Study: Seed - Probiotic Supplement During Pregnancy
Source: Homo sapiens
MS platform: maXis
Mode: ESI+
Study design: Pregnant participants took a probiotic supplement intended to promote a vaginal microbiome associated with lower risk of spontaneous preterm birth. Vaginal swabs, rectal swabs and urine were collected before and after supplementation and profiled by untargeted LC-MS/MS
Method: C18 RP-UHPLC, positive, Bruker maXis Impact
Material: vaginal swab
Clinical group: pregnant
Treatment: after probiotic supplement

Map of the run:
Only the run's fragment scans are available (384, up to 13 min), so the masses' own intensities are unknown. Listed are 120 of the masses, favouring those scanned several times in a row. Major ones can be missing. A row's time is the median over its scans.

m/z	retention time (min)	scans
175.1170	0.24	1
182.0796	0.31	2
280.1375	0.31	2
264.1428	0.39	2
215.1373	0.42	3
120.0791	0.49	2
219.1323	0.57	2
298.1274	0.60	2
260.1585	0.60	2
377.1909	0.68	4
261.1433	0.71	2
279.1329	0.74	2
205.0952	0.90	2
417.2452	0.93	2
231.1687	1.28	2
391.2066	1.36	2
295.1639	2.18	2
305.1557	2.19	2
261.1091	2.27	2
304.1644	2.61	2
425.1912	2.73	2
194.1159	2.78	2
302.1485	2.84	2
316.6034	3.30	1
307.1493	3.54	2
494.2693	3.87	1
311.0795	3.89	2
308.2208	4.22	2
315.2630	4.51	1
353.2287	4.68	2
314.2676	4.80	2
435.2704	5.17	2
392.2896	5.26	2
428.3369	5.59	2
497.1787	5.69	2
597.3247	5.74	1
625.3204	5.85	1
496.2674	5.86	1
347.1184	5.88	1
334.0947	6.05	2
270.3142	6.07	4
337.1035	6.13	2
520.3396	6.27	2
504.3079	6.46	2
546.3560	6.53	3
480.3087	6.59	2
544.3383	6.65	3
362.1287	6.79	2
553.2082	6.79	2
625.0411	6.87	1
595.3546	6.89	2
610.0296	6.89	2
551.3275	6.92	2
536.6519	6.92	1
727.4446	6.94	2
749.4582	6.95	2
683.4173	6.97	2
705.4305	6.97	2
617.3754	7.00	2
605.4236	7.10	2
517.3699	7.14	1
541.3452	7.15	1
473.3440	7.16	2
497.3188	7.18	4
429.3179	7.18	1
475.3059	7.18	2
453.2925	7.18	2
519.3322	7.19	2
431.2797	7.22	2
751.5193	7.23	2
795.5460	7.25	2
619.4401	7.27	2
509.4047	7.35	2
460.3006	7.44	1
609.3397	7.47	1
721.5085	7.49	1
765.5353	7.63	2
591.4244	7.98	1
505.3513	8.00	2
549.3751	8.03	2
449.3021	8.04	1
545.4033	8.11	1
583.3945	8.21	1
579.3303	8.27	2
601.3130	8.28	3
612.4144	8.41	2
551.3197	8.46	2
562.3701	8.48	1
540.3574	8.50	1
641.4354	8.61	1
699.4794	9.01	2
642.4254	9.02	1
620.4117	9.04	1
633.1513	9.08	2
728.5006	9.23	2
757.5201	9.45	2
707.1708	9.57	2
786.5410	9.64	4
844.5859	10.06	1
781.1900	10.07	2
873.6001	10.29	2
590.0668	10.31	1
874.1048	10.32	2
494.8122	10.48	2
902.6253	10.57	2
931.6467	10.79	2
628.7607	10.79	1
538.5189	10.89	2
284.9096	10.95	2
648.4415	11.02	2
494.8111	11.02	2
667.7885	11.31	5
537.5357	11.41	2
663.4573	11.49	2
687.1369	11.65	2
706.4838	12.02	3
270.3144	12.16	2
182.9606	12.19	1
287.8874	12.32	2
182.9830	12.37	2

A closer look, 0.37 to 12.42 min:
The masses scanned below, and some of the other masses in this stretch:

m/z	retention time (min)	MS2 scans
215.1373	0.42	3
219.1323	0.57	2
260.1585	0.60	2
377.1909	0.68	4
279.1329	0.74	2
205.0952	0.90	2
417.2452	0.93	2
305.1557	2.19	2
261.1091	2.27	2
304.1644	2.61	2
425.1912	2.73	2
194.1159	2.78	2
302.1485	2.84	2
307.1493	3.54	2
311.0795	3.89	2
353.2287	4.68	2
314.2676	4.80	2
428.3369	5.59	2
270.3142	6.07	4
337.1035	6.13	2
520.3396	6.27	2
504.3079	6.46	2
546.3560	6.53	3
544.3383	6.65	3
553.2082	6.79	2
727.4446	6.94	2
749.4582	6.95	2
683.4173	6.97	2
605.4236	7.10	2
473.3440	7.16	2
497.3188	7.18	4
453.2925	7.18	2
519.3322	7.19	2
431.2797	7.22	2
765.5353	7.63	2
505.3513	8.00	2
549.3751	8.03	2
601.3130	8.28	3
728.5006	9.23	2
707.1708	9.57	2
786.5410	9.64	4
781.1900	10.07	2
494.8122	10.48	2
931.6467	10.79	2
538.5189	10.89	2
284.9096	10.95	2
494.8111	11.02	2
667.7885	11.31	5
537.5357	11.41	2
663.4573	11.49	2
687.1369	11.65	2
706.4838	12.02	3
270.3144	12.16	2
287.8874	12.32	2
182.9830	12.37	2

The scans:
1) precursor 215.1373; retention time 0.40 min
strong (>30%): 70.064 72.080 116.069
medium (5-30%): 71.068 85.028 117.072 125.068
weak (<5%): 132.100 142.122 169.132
Likely Valylproline, CC(C)C(N)C(=O)N1CCCC1C(=O)O or a close isomer (C10H18N2O3, [M+H]+). (p = 0.75).
Peaks:
- 70.064 = C4H8N+
- 72.080 = C4H10N+
- 85.028 = C4H5O2+
- 116.069 = C5H10NO2+ loss of C5H9NO
- 125.068 = C6H9N2O+ loss of C4H10O2
- 142.122 = C8H16NO+ loss of C2H3NO2

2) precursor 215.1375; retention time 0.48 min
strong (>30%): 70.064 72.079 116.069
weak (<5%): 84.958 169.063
Likely Valylproline, CC(C)C(N)C(=O)N1CCCC1C(=O)O or a close isomer (C10H18N2O3, [M+H]+). (p = 0.76). Likely class: Carboxylic acids and derivatives.
Peaks:
- 70.064 = C4H8N+
- 72.079 = C4H10N+
- 116.069 = C5H10NO2+ loss of C5H9NO

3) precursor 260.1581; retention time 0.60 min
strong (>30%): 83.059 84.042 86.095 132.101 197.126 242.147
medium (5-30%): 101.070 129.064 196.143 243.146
[M+H]+ of C11H21N3O4; a weak lead is Gln-Leu, CC(C)CC(NC(=O)C(N)CCC(N)=O)C(=O)O or something close to it. (p = 0.55).
Peaks:
- 83.059 = C4H7N2+
- 84.042 = C4H6NO+
- 86.095 = C5H12N+
- 101.070 = C4H9N2O+
- 129.064 = C5H9N2O2+
- 132.101 = C6H14NO2+
- 196.143 = C10H18N3O+ loss of CH2O2 + H2O
- 197.126 = C10H17N2O2+ loss of CH5NO2
- 242.147 = C11H20N3O3+ loss of H2O

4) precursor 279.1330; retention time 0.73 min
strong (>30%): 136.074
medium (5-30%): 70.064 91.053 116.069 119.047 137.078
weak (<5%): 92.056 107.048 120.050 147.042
Likely tyrosyl-proline, NC(Cc1ccc(O)cc1)C(=O)N1CCCC1C(=O)O or a close isomer (C14H18N2O4, [M+H]+). (p = 0.77). Likely class: Carboxylic acids and derivatives.
Peaks:
- 70.064 = C4H8N+
- 91.053 = C7H7+
- 116.069 = C5H10NO2+
- 119.047 = C8H7O+
- 136.074 = C8H10NO+

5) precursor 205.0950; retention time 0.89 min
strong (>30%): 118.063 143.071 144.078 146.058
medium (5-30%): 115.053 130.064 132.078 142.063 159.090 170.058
Likely Tryptophan, NC(Cc1c[nH]c2ccccc12)C(=O)O (C11H12N2O2, [M+H]+). (p = 0.72). Likely class: Indoles and derivatives.
Ranked candidates for C11H12N2O2 [M+H]+:
- 72% Tryptophan, NC(Cc1c[nH]c2ccccc12)C(=O)O
- 28% something else
Peaks:
- 115.053 = C9H7+ loss of C2H6N2O2
- 118.063 = C8H8N+ from *c1c[nH]c2ccccc12
- 130.064 = C9H8N+ indolylmethyl (quinolinium)
- 132.078 = C9H10N+ from *Cc1c[nH]c2ccccc12
- 142.063 = C10H8N+ loss of CH5NO2
- 144.078 = C10H10N+ loss of CH3NO2
- 146.058 = C9H8NO+ loss of C2H5NO
- 159.090 = C10H11N2+ tryptophan immonium
- 170.058 = C11H8NO+ loss of H2O + NH3

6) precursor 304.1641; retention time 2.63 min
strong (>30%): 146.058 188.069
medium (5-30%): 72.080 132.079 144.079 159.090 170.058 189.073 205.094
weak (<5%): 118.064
[M+H]+ of C16H21N3O3; a weak lead is Val-trp, CC(C)C(N)C(=O)NC(Cc1c[nH]c2ccccc12)C(=O)O or something close to it. (p = 0.63). Likely class: Carboxylic acids and derivatives.
Peaks:
- 72.080 = C4H10N+
- 118.064 = C8H8N+
- 132.079 = C9H10N+
- 144.079 = C10H10N+
- 146.058 = C9H8NO+
- 159.090 = C10H11N2+
- 170.058 = C11H8NO+
- 188.069 = C11H10NO2+
- 205.094 = C11H13N2O2+ loss of C5H9NO

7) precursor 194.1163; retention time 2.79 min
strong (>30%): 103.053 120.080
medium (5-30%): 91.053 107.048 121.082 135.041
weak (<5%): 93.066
Tentatively Ethyl L-phenylalanate, CCOC(=O)C(N)Cc1ccccc1 (C11H15NO2, [M+H]+). (p = 0.63). Likely class: Carboxylic acids and derivatives.
Ranked candidates for C11H15NO2 [M+H]+:
- 63% Ethyl L-phenylalanate, CCOC(=O)C(N)Cc1ccccc1
- 37% something else
Peaks:
- 91.053 = C7H7+
- 103.053 = C8H7+ loss of C3H9NO2
- 107.048 = C7H7O+ loss of C4H9NO
- 120.080 = C8H10N+ loss of C3H6O2
- 135.041 = C8H7O2+ loss of C3H9N

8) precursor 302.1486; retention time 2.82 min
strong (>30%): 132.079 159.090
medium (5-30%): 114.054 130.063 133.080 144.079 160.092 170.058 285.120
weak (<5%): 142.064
Likely trp-pro, NC(Cc1c[nH]c2ccccc12)C(=O)N1CCCC1C(=O)O or a close isomer (C16H19N3O3, [M+H]+). (p = 0.83). Likely class: Carboxylic acids and derivatives.
Peaks:
- 114.054 = C5H8NO2+
- 130.063 = C9H8N+
- 132.079 = C9H10N+
- 142.064 = C10H8N+
- 144.079 = C10H10N+
- 159.090 = C10H11N2+
- 170.058 = C11H8NO+
- 285.120 = C16H17N2O3+ loss of NH3

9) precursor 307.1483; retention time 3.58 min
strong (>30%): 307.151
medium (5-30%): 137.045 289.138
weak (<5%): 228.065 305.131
Best ion formula, uncertain: C15H24NaO5+. This scan alone may not settle the call. (p = 0.86).
Peaks:
- 137.045 = C4H9O5+
- 289.138 = C15H22NaO4+ loss of H2O
- 307.151 = C15H24NaO5+ precursor

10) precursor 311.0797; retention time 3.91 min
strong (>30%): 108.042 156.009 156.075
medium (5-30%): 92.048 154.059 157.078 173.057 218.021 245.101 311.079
Likely Sulfadimethoxine, COc1cc(NS(=O)(=O)c2ccc(N)cc2)nc(OC)n1 (C12H14N4O4S, [M+H]+). (p = 0.79). Likely class: Benzene and substituted derivatives.
Ranked candidates for C12H14N4O4S [M+H]+:
- 79% Sulfadimethoxine, COc1cc(NS(=O)(=O)c2ccc(N)cc2)nc(OC)n1
- 9% sulphamoprine, COc1cc(OC)nc(NS(=O)(=O)c2ccc(N)cc2)n1
- 5% Sulfadoxine, COc1ncnc(NS(=O)(=O)c2ccc(N)cc2)c1OC
- 7% something else
Peaks:
- 92.048 = C6H6N+ from *c1ccc(N)cc1
- 108.042 = C6H6NO+
- 154.059 = C6H8N3O2+ from *Nc1cc(OC)nc(OC)n1
- 156.009 = C6H6NO2S+ from *S(=O)(=O)c1ccc(N)cc1
- 156.075 = C6H10N3O2+ from *Nc1cc(OC)nc(OC)n1
- 218.021 = C6H8N3O4S+ from *S(=O)(=O)Nc1cc(OC)nc(OC)n1
- 245.101 = C12H13N4O2+ loss of H2O2S
- 311.079 = C12H15N4O4S+ precursor

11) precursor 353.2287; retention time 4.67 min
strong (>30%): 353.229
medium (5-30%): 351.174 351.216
Best ion formula, uncertain: C18H34NaO5+. This scan alone may not settle the call.

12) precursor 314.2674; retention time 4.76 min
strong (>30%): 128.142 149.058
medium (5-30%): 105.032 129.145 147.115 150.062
The ion is C18H36NO3+. This scan alone may not settle the call. (p = 0.98).
Peaks:
- 105.032 = C7H5O+
- 147.115 = C11H15+

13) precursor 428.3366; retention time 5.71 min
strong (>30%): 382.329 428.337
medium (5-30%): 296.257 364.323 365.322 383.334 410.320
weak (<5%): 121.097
Ion C24H46NO5+, likely [M+H]+ of C24H45NO5; structure open. (p = 0.71).
Ranked candidates for C24H45NO5 [M+H]+:
- 10% CCC(C)C(NC(=O)CCCCCCCCCCCCCCCCC(=O)O)C(=O)O (in silico)
- 4% CC(C)CC(NC(=O)CCCCCCCCCCCCCCCCC(=O)O)C(=O)O (in silico)
- 86% something else
Peaks:
- 296.257 = C18H34NO2+
- 382.329 = C23H44NO3+ loss of CH2O2
- 410.320 = C24H44NO4+ loss of H2O
- 428.337 = C24H46NO5+ precursor

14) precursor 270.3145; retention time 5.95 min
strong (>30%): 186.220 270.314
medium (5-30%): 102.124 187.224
Best ion formula, uncertain: C18H40N+. (p = 0.80).
Peaks:
- 186.220 = C12H28N+ loss of C6H12
- 270.314 = C18H40N+ precursor

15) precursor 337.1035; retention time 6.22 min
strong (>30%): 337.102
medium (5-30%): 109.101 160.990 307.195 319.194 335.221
The ion is C18H18NaO5+. This scan alone may not settle the call.

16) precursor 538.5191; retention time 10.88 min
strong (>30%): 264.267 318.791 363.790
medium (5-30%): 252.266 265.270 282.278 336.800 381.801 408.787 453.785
Ion C34H68NO3+, likely [M+H]+ of C34H67NO3; structure open. Much of the strong signal is not assigned to this ion.

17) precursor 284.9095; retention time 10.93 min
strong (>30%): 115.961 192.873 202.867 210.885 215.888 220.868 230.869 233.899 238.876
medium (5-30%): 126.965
Reads as inorganic or metal-containing ion. (p = 0.80)

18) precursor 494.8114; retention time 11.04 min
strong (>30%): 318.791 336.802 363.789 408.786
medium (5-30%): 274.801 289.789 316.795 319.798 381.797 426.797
Reads as inorganic or metal-containing ion. (p = 0.80)

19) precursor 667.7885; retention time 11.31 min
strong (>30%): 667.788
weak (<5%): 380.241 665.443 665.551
Reads as inorganic or metal-containing ion. This scan alone may not settle the call. (p = 0.59)

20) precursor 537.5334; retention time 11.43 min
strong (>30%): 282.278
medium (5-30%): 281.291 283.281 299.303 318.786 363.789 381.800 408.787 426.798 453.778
[M+H]+ of C34H68N2O2; a weak lead is N-[2-(hexadecanoylamino)ethyl]hexadecanamide, CCCCCCCCCCCCCCCC(=O)NCCNC(=O)CCCCCCCCCCCCCCC or something close to it. This scan alone may not settle the call. (p = 0.58).
Peaks:
- 281.291 = C18H37N2+
- 282.278 = C18H36NO+
- 299.303 = C18H39N2O+

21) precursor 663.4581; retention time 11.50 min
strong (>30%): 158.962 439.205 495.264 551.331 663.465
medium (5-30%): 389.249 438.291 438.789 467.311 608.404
[M+H]+ of C42H63O4P; a weak lead is Tris(2,4-di-tert-butylphenyl)phosphate, CC(C)(C)c1ccc(OP(=O)(Oc2ccc(C(C)(C)C)cc2C(C)(C)C)Oc2ccc(C(C)(C)C)cc2C(C)(C)C)c(C(C)(C)C)c1 or something close to it.

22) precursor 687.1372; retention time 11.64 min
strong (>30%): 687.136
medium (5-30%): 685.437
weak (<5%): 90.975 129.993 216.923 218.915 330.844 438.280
Reads as inorganic or metal-containing ion. This scan alone may not settle the call. (p = 0.74)

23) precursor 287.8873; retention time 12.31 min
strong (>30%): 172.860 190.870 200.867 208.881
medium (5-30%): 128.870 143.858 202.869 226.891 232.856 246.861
Reads as inorganic or metal-containing ion. (p = 0.80)

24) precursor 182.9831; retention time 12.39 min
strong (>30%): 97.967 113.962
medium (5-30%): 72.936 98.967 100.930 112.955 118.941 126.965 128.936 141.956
Reads as inorganic or metal-containing ion. (p = 0.80)

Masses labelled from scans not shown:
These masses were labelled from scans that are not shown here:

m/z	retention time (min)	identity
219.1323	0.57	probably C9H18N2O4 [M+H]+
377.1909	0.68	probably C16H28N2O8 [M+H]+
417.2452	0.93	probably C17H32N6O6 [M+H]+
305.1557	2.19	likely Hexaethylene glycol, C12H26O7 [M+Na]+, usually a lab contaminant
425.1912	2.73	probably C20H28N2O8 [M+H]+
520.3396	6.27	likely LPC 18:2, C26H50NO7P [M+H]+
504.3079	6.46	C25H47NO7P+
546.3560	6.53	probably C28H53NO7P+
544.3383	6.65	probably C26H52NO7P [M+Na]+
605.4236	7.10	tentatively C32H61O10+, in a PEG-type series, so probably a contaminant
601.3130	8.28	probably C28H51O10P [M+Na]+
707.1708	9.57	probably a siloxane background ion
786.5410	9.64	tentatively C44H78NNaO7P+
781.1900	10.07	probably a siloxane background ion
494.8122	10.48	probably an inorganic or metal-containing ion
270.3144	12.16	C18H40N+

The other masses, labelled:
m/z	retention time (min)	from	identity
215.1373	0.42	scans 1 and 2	likely Valylproline or an isomer, C10H18N2O3 [M+H]+
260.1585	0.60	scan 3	tentatively Gln-Leu or an isomer, C11H21N3O4 [M+H]+
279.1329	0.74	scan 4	likely tyrosyl-proline or an isomer, C14H18N2O4 [M+H]+
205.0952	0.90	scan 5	likely Tryptophan, C11H12N2O2 [M+H]+
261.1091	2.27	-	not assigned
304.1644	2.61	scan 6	tentatively Val-trp or an isomer, C16H21N3O3 [M+H]+
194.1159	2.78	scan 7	tentatively Ethyl L-phenylalanate, C11H15NO2 [M+H]+
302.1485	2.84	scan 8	likely trp-pro or an isomer, C16H19N3O3 [M+H]+
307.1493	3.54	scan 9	tentatively C15H24NaO5+
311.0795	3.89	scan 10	likely Sulfadimethoxine, C12H14N4O4S [M+H]+, often an added standard
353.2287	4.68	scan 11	tentatively C18H34NaO5+
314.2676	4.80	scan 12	probably C18H36NO3+
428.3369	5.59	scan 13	probably C24H45NO5 [M+H]+
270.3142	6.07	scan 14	tentatively C18H40N+
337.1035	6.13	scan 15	probably C18H18NaO5+
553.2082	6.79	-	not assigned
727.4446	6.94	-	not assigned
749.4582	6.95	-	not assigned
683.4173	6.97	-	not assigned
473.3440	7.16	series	likely a PEG-type polymer or detergent, in a series 44.026 Da apart in neutral mass
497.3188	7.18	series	likely a PEG-type polymer or detergent, in a series 44.026 Da apart in neutral mass
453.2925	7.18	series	likely a PEG-type polymer or detergent, in a series 44.026 Da apart in neutral mass
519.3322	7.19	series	likely a PEG-type polymer or detergent, in a series 44.026 Da apart in neutral mass
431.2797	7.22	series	likely a PEG-type polymer or detergent, in a series 44.026 Da apart in neutral mass
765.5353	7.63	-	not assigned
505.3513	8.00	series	likely a PEG-type polymer or detergent, in a series 44.026 Da apart in neutral mass
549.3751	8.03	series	likely a PEG-type polymer or detergent, in a series 44.026 Da apart in neutral mass
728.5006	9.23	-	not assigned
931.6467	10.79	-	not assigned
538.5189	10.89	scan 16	probably C34H67NO3 [M+H]+ (the spectrum may be mixed)
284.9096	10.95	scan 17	probably an inorganic or metal-containing ion
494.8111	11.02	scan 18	probably an inorganic or metal-containing ion
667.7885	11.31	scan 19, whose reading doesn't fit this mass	not assigned
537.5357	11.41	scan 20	tentatively N-[2-(hexadecanoylamino)ethyl]hexadecanamide or an isomer, C34H68N2O2 [M+H]+, usually a lab contaminant
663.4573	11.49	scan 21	tentatively Tris(2,4-di-tert-butylphenyl)phosphate or an isomer, C42H63O4P [M+H]+, usually a lab contaminant
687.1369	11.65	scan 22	probably an inorganic or metal-containing ion
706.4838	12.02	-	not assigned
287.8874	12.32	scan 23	probably an inorganic or metal-containing ion
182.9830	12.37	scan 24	probably an inorganic or metal-containing ion